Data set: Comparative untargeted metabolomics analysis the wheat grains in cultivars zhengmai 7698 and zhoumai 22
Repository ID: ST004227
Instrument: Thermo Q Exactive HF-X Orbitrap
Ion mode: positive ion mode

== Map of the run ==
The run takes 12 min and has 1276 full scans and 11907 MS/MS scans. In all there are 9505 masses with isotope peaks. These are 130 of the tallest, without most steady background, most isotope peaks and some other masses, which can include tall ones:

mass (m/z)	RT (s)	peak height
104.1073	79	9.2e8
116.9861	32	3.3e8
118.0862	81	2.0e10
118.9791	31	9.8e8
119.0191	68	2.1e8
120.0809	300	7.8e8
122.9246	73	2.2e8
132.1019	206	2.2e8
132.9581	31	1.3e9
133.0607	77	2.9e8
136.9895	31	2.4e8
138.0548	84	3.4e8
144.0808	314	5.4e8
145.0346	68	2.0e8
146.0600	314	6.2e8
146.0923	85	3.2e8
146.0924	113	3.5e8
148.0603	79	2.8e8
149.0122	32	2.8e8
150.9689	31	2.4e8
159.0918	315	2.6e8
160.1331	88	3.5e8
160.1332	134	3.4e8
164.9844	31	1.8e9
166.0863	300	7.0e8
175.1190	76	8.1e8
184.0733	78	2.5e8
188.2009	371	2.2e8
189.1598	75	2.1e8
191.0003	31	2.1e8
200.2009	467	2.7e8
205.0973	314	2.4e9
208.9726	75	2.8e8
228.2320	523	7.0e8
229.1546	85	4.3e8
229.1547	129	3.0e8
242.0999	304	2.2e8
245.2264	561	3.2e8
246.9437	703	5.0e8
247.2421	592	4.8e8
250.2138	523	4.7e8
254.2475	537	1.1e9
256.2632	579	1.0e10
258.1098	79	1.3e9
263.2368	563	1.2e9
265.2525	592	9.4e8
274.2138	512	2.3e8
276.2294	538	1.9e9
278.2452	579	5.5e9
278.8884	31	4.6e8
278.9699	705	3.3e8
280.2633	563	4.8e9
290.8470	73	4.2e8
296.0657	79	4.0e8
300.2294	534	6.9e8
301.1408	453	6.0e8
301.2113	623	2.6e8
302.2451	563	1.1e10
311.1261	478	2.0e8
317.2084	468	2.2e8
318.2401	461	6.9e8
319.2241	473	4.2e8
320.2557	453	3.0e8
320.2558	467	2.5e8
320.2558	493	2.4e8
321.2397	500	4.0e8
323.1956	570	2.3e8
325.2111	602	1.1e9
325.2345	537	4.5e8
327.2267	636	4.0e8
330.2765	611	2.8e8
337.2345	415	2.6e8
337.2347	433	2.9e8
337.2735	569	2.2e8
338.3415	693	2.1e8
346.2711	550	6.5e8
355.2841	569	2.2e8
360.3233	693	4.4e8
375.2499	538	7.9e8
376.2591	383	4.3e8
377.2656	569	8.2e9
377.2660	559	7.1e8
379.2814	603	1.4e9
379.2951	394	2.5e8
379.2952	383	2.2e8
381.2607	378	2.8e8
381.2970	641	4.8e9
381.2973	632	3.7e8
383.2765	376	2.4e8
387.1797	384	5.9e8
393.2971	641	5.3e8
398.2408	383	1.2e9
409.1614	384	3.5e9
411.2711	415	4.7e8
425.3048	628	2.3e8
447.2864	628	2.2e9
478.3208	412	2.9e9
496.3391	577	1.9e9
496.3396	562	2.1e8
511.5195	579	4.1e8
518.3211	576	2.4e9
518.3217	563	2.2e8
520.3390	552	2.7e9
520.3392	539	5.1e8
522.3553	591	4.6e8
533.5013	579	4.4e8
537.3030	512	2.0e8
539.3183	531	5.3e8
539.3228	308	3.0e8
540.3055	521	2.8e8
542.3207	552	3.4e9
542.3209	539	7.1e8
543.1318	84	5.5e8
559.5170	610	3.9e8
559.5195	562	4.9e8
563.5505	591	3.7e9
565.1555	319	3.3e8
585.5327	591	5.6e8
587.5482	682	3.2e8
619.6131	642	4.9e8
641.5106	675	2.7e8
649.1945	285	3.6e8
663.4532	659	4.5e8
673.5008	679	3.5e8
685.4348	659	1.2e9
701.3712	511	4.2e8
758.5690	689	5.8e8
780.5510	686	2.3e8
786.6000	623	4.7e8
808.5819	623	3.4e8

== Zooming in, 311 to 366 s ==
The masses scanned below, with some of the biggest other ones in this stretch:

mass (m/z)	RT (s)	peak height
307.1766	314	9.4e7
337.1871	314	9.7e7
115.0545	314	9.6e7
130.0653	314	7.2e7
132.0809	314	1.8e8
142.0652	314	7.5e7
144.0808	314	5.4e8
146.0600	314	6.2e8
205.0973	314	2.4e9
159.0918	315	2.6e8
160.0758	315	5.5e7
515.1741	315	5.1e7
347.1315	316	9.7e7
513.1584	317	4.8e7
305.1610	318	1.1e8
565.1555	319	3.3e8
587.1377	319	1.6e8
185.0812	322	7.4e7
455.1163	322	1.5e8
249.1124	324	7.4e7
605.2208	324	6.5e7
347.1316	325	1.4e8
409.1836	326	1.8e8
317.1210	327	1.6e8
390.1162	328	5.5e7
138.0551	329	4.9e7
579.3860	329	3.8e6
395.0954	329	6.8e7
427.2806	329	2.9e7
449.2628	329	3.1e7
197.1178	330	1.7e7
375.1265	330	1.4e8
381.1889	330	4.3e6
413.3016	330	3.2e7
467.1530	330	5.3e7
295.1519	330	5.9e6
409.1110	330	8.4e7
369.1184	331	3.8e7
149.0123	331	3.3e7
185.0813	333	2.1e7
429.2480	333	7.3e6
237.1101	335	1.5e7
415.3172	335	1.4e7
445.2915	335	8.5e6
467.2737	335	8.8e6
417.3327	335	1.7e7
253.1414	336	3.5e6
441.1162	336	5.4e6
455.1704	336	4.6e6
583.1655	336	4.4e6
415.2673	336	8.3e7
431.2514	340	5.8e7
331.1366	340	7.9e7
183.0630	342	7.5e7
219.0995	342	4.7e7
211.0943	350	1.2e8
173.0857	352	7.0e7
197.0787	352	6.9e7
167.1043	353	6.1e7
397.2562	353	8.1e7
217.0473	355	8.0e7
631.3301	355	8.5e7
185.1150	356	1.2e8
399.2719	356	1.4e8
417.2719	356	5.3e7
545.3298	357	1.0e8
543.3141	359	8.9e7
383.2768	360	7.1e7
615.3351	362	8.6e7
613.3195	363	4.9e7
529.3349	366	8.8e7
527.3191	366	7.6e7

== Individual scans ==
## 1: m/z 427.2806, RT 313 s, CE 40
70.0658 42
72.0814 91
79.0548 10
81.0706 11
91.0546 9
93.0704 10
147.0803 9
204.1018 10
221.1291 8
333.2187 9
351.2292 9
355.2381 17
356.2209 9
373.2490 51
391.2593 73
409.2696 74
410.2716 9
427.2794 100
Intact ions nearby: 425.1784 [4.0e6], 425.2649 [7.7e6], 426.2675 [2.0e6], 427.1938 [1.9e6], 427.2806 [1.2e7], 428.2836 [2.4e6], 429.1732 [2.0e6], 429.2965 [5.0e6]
Best ion formula, uncertain: C22H39N2O6+.
Assigned peaks:
  70.0658 C4H8N+
  72.0814 C4H10N+
  79.0548 C6H7+
  81.0706 C6H9+
  91.0546 C7H7+
  93.0704 C7H9+
  147.0803 C10H11O+
  204.1018 C12H14NO2+
  221.1291 C12H17N2O2+
  333.2187 C19H29N2O3+
  351.2292 C19H31N2O4+ (C3H8O2 lost)
  355.2381 C22H31N2O2+
  356.2209 C19H32O6+•
  373.2490 C22H33N2O3+ (3 H2O lost)
  391.2593 C22H35N2O4+ (2 H2O lost)
  409.2696 C22H37N2O5+ (H2O lost)
  427.2794 C22H39N2O6+ precursor

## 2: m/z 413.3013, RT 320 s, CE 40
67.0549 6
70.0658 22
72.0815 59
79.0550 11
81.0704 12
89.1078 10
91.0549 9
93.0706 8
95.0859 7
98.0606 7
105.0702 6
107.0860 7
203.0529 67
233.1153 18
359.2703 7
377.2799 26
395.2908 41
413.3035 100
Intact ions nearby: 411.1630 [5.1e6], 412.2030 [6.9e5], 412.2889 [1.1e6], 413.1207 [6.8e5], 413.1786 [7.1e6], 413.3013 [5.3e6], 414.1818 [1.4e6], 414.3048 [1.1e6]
C22H41N2O5+; most likely C22H40N2O5 as [M+H]+. No structure assigned. This scan alone may not settle the call. The spectrum may be mixed.
Structure candidates for C22H40N2O5 [M+H]+, most likely first:
  CCCCCC(O)C=CC1OC(O)CC(O)C1CC=CCC(=O)NCCCCN (in silico), p=0.12
  none of these, p=0.88
Assigned peaks:
  67.0549 C5H7+
  70.0658 C4H8N+
  72.0815 C4H10N+
  79.0550 C6H7+
  81.0704 C6H9+
  89.1078 C4H13N2+
  91.0549 C7H7+
  93.0706 C7H9+
  95.0859 C7H11+
  98.0606 C5H8NO+
  105.0702 C8H9+
  107.0860 C8H11+
  359.2703 C22H35N2O2+ (3 H2O lost)
  377.2799 C22H37N2O3+ (2 H2O lost)
  395.2908 C22H39N2O4+ (H2O lost)
  413.3035 C22H41N2O5+ precursor

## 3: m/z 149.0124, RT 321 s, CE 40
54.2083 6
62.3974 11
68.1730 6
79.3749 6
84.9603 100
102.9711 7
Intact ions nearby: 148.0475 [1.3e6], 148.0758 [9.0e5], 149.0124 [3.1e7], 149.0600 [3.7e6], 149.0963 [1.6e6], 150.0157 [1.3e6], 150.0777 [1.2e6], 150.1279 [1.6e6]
Reads as calcium adduct ion (CaC3H9O4+).

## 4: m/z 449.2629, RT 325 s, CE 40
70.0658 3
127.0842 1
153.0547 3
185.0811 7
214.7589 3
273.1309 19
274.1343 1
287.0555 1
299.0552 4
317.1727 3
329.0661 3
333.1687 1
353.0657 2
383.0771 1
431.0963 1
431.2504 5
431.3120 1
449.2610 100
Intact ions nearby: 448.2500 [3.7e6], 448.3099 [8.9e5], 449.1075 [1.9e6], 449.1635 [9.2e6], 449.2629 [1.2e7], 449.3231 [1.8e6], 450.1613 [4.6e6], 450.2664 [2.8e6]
C22H38N2NaO6+; most likely C22H38N2O6 as [M+Na]+. No structure assigned. This ion alone may not settle the call. The spectrum may be mixed.
Assigned peaks:
  70.0658 C4H8N+
  127.0842 C4H12N2NaO+
  153.0547 C8H9O3+
  185.0811 C9H13O4+
  273.1309 C11H22NaO6+
  333.1687 C17H26NaO5+
  449.2610 C22H38N2NaO6+ precursor

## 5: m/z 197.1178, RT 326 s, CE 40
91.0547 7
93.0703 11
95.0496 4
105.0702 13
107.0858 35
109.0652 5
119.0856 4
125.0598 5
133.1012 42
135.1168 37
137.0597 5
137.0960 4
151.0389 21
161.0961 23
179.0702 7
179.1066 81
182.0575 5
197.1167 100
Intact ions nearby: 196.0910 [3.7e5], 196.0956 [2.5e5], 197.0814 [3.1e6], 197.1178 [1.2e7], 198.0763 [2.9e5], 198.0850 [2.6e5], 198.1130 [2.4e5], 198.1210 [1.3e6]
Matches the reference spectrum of Loliolide. Formula C11H16O3, ion [M+H]+, structure C12=CC(=O)OC1(C)CC(O)CC2(C)C.
Assigned peaks:
  91.0547 C7H7+
  93.0703 C7H9+
  95.0496 C6H7O+
  105.0702 C8H9+ (C3H8O3 lost)
  107.0858 C8H11+ (C3H6O3 lost)
  109.0652 C7H9O+ (C4H8O2 lost)
  119.0856 C9H11+ (C2H6O3 lost)
  133.1012 C10H13+ (CH2O2 + H2O lost)
  135.1168 C10H15+ (CH2O3 lost)
  137.0597 C8H9O2+ (C3H8O lost)
  137.0960 C9H13O+ (C2H4O2 lost)
  161.0961 C11H13O+ (2 H2O lost)
  179.1066 C11H15O2+ (H2O lost)
  197.1167 C11H17O3+ precursor

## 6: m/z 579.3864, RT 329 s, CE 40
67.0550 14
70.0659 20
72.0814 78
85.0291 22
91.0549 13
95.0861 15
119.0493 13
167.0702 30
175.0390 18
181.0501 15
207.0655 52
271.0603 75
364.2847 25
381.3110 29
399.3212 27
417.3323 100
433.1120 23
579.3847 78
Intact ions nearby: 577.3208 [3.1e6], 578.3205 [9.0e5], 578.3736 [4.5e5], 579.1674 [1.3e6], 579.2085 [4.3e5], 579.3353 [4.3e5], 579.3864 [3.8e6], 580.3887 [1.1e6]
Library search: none. No confident formula. By mass alone: 95.0861 C7H11+, 91.0549 C7H7+, 85.0291 C4H5O2+, 72.0814 C4H10N+, 70.0659 C4H8N+, 67.0550 C5H7+.

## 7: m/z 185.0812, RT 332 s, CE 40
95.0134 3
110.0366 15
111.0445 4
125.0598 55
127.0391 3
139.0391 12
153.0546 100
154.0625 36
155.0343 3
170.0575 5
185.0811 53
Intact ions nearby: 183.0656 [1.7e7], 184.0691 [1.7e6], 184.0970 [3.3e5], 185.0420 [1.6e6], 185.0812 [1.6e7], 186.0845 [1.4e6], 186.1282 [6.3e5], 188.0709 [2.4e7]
[M+H]+ of 3,4,5-Trimethoxyphenol (C9H12O4); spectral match. COc1cc(O)cc(OC)c1OC. Compound class: Phenols.
Assigned peaks:
  110.0366 C6H6O2+•
  111.0445 C6H7O2+ (C3H6O2 lost)
  125.0598 C7H9O2+ (C2H4O2 lost)
  127.0391 C6H7O3+ (C3H6O lost)
  139.0391 C7H7O3+ (C2H6O lost)
  153.0546 C8H9O3+ (CH4O lost)
  154.0625 C8H10O3+•
  155.0343 C7H7O4+ (C2H6 lost)
  185.0811 C9H13O4+ precursor

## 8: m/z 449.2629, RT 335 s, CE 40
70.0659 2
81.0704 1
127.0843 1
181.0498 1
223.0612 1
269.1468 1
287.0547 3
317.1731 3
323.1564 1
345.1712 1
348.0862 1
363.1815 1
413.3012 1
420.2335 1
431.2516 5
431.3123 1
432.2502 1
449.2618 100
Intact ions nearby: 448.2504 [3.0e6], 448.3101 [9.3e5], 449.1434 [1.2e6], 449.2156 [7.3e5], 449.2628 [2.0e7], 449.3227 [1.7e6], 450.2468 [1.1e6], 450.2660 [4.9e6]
Ion formula C22H38N2NaO6+; adduct and structure open. This ion alone may not settle the call.
Assigned peaks:
  70.0659 C4H8N+
  81.0704 C6H9+
  127.0843 C4H12N2NaO+
  181.0498 C9H9O4+
  223.0612 C11H11O5+
  269.1468 C11H22N2NaO4+
  317.1731 C17H26NaO4+
  431.2516 C22H36N2NaO5+ (H2O lost)
  449.2618 C22H38N2NaO6+ precursor

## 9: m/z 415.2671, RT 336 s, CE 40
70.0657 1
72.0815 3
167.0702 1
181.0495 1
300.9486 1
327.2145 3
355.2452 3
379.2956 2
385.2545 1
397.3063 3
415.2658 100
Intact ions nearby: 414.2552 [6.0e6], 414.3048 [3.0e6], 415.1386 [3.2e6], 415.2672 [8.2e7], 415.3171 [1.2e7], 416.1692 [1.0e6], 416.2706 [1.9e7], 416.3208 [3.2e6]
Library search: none. No confident formula. By mass alone: 72.0815 C4H10N+, 70.0657 C4H8N+.

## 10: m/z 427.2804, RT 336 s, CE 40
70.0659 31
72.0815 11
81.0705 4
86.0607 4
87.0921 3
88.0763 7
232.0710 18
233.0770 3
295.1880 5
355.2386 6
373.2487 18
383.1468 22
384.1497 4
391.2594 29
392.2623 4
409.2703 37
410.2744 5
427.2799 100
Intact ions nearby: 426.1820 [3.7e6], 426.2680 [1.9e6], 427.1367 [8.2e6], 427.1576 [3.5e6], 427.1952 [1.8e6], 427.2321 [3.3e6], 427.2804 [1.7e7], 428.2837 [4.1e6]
Elutes with scan 4, and the two masses fit one molecule, C22H38N2O6, as [M+Na]+ there and [M+H]+ here. That would make the ion C22H39N2O6+.
Assigned peaks:
  70.0659 C4H8N+
  72.0815 C4H10N+
  81.0705 C6H9+
  86.0607 C4H8NO+
  87.0921 C4H11N2+
  88.0763 C4H10NO+
  295.1880 C12H27N2O6+
  355.2386 C22H31N2O2+
  373.2487 C22H33N2O3+ (3 H2O lost)
  391.2594 C22H35N2O4+ (2 H2O lost)
  409.2703 C22H37N2O5+ (H2O lost)
  427.2799 C22H39N2O6+ precursor

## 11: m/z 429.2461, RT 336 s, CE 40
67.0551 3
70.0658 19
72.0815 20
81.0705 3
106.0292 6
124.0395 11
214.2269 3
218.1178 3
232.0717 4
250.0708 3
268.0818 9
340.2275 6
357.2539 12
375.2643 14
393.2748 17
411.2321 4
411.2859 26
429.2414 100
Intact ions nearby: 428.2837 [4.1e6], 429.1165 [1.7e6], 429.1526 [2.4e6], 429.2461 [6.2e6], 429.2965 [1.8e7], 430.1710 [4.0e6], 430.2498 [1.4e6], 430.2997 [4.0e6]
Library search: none. No confident formula. By mass alone: 124.0395 C6H6NO2+, 81.0705 C6H9+, 72.0815 C4H10N+, 70.0658 C4H8N+, 67.0551 C5H7+. The spectrum may be mixed.

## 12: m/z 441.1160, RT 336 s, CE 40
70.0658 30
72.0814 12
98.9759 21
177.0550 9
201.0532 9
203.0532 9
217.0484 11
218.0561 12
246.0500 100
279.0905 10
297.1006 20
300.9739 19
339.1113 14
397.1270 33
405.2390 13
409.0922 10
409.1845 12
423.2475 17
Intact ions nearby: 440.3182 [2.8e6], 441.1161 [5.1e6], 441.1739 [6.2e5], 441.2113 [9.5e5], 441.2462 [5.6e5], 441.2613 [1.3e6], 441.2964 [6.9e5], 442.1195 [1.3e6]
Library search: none. No confident formula. Precursor loses CH4O to 409.0922, CO2 to 397.1270. By mass alone: 72.0814 C4H10N+, 70.0658 C4H8N+.

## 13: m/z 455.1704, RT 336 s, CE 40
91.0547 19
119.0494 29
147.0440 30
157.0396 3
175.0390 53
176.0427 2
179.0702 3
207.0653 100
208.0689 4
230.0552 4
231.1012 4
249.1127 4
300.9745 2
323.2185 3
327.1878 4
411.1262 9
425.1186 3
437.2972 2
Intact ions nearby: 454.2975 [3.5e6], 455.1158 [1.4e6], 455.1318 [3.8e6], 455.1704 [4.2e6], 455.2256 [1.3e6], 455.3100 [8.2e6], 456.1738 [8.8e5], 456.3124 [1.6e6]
Best ion formula, uncertain: C20H30NaO10+. The selected precursor is its M+2 isotope peak. The spectrum may be mixed.

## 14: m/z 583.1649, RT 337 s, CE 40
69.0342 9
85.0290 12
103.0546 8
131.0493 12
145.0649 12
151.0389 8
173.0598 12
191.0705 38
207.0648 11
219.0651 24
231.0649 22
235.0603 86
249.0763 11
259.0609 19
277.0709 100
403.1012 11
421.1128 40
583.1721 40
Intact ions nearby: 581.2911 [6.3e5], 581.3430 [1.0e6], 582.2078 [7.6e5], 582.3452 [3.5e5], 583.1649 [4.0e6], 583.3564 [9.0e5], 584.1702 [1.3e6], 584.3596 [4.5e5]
Best ion formula, uncertain: C26H31O15+.
Assigned peaks:
  69.0342 C4H5O+
  85.0290 C4H5O2+
  103.0546 C8H7+
  131.0493 C9H7O+
  145.0649 C10H9O+
  151.0389 C8H7O3+
  173.0598 C11H9O2+
  191.0705 C11H11O3+
  207.0648 C11H11O4+
  219.0651 C12H11O4+
  231.0649 C13H11O4+
  235.0603 C12H11O5+
  249.0763 C13H13O5+
  259.0609 C14H11O5+
  277.0709 C14H13O6+
  421.1128 C20H21O10+
  583.1721 C26H31O15+ precursor

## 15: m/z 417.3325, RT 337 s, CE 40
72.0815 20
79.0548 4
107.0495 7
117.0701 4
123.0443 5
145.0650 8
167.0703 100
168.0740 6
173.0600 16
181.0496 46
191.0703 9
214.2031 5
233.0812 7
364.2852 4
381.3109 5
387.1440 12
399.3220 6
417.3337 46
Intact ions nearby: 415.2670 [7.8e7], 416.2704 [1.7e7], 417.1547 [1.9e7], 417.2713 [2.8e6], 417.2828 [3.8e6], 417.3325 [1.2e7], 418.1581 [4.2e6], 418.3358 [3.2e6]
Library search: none. No confident formula. By mass alone: 123.0443 C7H7O2+, 107.0495 C7H7O+, 72.0815 C4H10N+. The spectrum may be mixed.

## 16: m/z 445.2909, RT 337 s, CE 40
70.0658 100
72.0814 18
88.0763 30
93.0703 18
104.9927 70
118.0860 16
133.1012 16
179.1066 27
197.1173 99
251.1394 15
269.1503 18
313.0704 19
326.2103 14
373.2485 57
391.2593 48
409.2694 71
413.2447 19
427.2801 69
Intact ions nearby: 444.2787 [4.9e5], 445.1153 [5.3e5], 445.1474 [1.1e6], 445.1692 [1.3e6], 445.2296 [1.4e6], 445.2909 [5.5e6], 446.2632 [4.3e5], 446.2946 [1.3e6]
Best ion formula, uncertain: C22H41N2O7+. This ion alone may not settle the call.
Assigned peaks:
  70.0658 C4H8N+
  72.0814 C4H10N+
  88.0763 C4H10NO+
  93.0703 C7H9+
  118.0860 C5H12NO2+
  133.1012 C10H13+
  179.1066 C11H15O2+
  197.1173 C11H17O3+
  269.1503 C13H21N2O4+
  326.2103 C18H30O5+•
  373.2485 C22H33N2O3+
  391.2593 C22H35N2O4+ (3 H2O lost)
  409.2694 C22H37N2O5+ (2 H2O lost)
  427.2801 C22H39N2O6+ (H2O lost)

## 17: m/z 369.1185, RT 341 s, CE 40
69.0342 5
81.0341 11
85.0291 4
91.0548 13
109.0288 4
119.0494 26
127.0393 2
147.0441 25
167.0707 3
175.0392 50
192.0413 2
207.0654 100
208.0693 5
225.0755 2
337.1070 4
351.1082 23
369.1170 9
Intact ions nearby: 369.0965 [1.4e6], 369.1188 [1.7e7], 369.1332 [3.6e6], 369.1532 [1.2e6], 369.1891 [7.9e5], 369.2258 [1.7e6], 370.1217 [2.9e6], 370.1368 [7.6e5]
Ion formula C17H21O9+; adduct and structure open. Likely class: Cinnamic acids and derivatives.
Assigned peaks:
  69.0342 C4H5O+
  81.0341 C5H5O+
  85.0291 C4H5O2+
  91.0548 C7H7+
  109.0288 C6H5O2+
  119.0494 C8H7O+
  147.0441 C9H7O2+
  175.0392 C10H7O3+
  207.0654 C11H11O4+
  351.1082 C17H19O8+ (H2O lost)
  369.1170 C17H21O9+ precursor

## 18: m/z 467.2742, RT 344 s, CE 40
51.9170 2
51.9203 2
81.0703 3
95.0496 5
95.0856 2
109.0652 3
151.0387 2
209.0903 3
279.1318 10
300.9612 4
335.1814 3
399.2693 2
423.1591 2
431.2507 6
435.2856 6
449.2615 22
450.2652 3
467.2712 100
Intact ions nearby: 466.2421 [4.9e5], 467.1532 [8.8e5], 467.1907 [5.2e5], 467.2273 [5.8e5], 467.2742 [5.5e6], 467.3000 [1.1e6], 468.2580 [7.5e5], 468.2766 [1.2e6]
Appears at about the same time as scan 16, and together they fit one molecule, C22H40N2O7, as [M+H]+ there and [M+Na]+ here. Going by this scan only: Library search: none. Ranked ion formulas (unconfirmed): C22H40N2NaO7+, score 0.19. By mass alone: 109.0652 C7H9O+, 95.0856 C7H11+, 95.0496 C6H7O+, 81.0703 C6H9+.

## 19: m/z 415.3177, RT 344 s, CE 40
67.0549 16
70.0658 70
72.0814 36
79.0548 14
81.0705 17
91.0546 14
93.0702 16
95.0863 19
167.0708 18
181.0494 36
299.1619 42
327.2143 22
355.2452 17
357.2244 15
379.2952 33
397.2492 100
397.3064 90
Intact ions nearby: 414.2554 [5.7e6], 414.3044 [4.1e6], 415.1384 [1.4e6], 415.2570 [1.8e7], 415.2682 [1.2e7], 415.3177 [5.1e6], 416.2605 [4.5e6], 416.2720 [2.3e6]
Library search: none. No confident formula. By mass alone: 95.0863 C7H11+, 93.0702 C7H9+, 91.0546 C7H7+, 81.0705 C6H9+, 79.0548 C6H7+, 72.0814 C4H10N+, 70.0658 C4H8N+, 67.0549 C5H7+. The spectrum may be mixed.

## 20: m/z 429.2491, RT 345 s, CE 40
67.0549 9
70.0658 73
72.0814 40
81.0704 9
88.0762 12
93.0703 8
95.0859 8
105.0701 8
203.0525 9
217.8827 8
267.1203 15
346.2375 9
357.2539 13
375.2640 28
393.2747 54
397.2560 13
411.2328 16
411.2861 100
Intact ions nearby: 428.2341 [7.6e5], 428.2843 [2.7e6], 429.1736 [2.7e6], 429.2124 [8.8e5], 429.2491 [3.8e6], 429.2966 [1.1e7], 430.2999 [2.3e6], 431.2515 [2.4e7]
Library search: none. No confident formula. Precursor loses HCl to 393.2747. By mass alone: 105.0701 C8H9+, 95.0859 C7H11+, 93.0703 C7H9+, 88.0762 C4H10NO+, 81.0704 C6H9+, 72.0814 C4H10N+, 70.0658 C4H8N+, 67.0549 C5H7+. The spectrum may be mixed.

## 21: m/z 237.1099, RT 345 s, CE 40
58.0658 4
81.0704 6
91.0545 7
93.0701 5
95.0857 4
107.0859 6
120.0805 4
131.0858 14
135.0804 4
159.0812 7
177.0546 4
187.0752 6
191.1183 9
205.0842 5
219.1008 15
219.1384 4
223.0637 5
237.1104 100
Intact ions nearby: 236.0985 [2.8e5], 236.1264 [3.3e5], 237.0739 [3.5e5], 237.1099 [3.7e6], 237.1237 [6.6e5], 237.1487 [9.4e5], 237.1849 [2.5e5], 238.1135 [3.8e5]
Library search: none. No confident formula. Precursor loses H2O to 219.1008, CH4O to 205.0842. By mass alone: 120.0805 C8H10N+, 107.0859 C8H11+, 95.0857 C7H11+, 93.0701 C7H9+, 81.0704 C6H9+, 58.0658 C3H8N+.

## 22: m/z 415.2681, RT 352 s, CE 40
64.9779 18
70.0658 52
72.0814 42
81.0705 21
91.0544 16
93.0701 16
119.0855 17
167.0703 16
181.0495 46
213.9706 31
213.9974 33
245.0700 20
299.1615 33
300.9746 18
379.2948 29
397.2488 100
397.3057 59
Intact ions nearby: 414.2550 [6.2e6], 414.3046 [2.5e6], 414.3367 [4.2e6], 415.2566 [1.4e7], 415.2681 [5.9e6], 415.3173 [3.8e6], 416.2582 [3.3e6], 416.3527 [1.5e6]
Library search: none. No confident formula. By mass alone: 119.0855 C9H11+, 93.0701 C7H9+, 91.0544 C7H7+, 81.0705 C6H9+, 72.0814 C4H10N+, 70.0658 C4H8N+. The spectrum may be mixed.

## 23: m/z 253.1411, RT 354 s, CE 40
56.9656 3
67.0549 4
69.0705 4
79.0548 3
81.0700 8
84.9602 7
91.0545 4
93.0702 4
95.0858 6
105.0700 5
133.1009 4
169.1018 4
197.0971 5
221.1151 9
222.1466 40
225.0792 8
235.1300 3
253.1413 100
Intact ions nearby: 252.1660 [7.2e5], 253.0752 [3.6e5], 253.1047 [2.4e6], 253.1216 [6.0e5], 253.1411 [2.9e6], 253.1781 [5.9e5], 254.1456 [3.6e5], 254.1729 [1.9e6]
C12H22NaO4+; most likely C12H22O4 as [M+Na]+. No structure assigned. The spectrum may be mixed.

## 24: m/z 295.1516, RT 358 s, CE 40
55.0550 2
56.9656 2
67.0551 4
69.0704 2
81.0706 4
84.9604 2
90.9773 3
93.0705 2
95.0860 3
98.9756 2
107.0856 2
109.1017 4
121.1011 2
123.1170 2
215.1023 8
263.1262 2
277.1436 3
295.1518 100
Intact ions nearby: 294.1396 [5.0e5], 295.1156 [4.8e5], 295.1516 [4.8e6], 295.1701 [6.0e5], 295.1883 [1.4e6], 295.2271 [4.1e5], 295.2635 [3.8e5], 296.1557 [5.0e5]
Ion formula C14H24NaO5+; adduct and structure open. This ion alone may not settle the call.
Assigned peaks:
  55.0550 C4H7+
  67.0551 C5H7+
  69.0704 C5H9+
  81.0706 C6H9+
  93.0705 C7H9+
  95.0860 C7H11+
  107.0856 C8H11+
  109.1017 C8H13+
  121.1011 C9H13+
  123.1170 C9H15+
  263.1262 C13H20NaO4+ (CH4O lost)
  295.1518 C14H24NaO5+ precursor

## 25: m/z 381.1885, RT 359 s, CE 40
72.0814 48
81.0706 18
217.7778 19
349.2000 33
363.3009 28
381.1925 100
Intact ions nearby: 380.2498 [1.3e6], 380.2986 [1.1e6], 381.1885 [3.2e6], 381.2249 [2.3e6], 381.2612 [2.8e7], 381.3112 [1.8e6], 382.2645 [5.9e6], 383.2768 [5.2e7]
Best ion formula, uncertain: C18H30NaO7+. This ion alone may not settle the call. The spectrum may be mixed.

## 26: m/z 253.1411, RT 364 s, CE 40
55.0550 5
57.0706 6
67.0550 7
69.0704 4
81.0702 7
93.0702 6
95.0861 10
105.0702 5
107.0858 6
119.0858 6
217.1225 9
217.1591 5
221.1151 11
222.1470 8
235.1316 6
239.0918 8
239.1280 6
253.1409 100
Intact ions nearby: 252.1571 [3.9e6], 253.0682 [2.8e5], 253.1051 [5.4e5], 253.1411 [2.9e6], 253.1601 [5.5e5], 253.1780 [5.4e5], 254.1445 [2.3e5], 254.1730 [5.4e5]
C12H22NaO4+; most likely C12H22O4 as [M+Na]+. No structure assigned. This scan alone may not settle the call.
Assigned peaks:
  55.0550 C4H7+
  57.0706 C4H9+
  67.0550 C5H7+
  69.0704 C5H9+
  81.0702 C6H9+
  93.0702 C7H9+
  95.0861 C7H11+
  105.0702 C8H9+
  107.0858 C8H11+
  119.0858 C9H11+
  221.1151 C11H18NaO3+ (CH4O lost)
  235.1316 C12H20NaO3+ (H2O lost)
  253.1409 C12H22NaO4+ precursor

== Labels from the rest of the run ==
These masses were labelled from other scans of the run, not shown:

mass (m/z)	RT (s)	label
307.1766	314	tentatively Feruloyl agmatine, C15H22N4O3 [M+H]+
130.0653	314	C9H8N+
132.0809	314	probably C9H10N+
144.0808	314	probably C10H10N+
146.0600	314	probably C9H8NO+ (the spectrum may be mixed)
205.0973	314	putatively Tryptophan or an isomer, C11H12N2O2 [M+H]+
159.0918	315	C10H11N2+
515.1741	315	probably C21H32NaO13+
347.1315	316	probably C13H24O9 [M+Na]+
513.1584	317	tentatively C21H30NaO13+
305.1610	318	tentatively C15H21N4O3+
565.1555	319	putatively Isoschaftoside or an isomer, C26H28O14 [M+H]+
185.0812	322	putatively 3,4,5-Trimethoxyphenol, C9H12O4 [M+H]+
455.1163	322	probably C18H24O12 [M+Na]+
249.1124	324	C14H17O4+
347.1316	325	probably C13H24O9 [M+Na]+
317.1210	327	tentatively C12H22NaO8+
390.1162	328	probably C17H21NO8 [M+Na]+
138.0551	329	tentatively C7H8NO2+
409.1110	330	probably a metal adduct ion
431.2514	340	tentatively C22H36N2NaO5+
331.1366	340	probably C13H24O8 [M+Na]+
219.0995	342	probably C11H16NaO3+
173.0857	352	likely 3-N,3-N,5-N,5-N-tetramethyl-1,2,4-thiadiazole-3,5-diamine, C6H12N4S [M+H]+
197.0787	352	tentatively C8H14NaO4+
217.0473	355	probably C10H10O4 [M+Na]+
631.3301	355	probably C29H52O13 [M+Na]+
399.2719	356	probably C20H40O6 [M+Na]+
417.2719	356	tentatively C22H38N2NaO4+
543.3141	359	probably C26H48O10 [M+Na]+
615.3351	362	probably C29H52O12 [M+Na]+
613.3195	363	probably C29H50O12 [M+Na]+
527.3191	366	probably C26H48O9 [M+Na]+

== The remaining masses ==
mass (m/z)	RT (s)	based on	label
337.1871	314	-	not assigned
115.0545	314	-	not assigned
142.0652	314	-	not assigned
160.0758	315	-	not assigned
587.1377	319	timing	probably [M+Na]+ of the molecule that gives 565.1555 (putatively Isoschaftoside or an isomer)
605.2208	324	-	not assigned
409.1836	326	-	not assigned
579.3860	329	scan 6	not assigned
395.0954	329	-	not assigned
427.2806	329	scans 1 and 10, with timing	probably [M+H]+ of the molecule that gives 449.2628 (C22H38N2O6)
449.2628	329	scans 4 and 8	probably C22H38N2O6 [M+Na]+ (the spectrum may be mixed)
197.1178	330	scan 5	putatively Loliolide, C11H16O3 [M+H]+
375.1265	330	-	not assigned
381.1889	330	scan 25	tentatively C18H30NaO7+ (the spectrum may be mixed)
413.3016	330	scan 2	probably C22H40N2O5 [M+H]+ (the spectrum may be mixed)
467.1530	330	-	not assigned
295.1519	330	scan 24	probably C14H24NaO5+
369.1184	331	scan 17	C17H21O9+
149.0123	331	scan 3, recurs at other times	probably a calcium adduct ion (perhaps background, or a peak's tail)
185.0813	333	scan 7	putatively 3,4,5-Trimethoxyphenol, C9H12O4 [M+H]+
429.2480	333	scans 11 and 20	not assigned
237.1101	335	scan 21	not assigned
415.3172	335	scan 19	not assigned
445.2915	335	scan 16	tentatively C22H41N2O7+, which with 467.2737 fits [M+H]+ of C22H40N2O7
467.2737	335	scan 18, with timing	probably [M+Na]+ of the molecule that gives 445.2915 (tentatively C22H40N2O7)
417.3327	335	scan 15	not assigned
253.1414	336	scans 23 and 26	probably C12H22O4 [M+Na]+ (the spectrum may be mixed)
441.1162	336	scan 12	not assigned
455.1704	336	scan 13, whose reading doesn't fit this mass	not assigned
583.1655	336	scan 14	tentatively C26H31O15+
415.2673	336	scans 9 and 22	not assigned
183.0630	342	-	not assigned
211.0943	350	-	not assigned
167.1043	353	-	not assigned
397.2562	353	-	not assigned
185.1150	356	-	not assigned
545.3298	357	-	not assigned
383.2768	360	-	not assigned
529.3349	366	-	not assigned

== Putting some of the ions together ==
- At 319 s, 2 masses probably come from one molecule, putatively Isoschaftoside or an isomer (C26H28O14): 565.1555 [M+H]+ and 587.1377 [M+Na]+.
- At 329 s, 2 masses probably come from one molecule, C22H38N2O6: 449.2628 [M+Na]+ and 427.2806 [M+H]+.
- At 335 s, 2 masses probably come from one molecule, C22H40N2O7: 445.2915 [M+H]+ and 467.2737 [M+Na]+.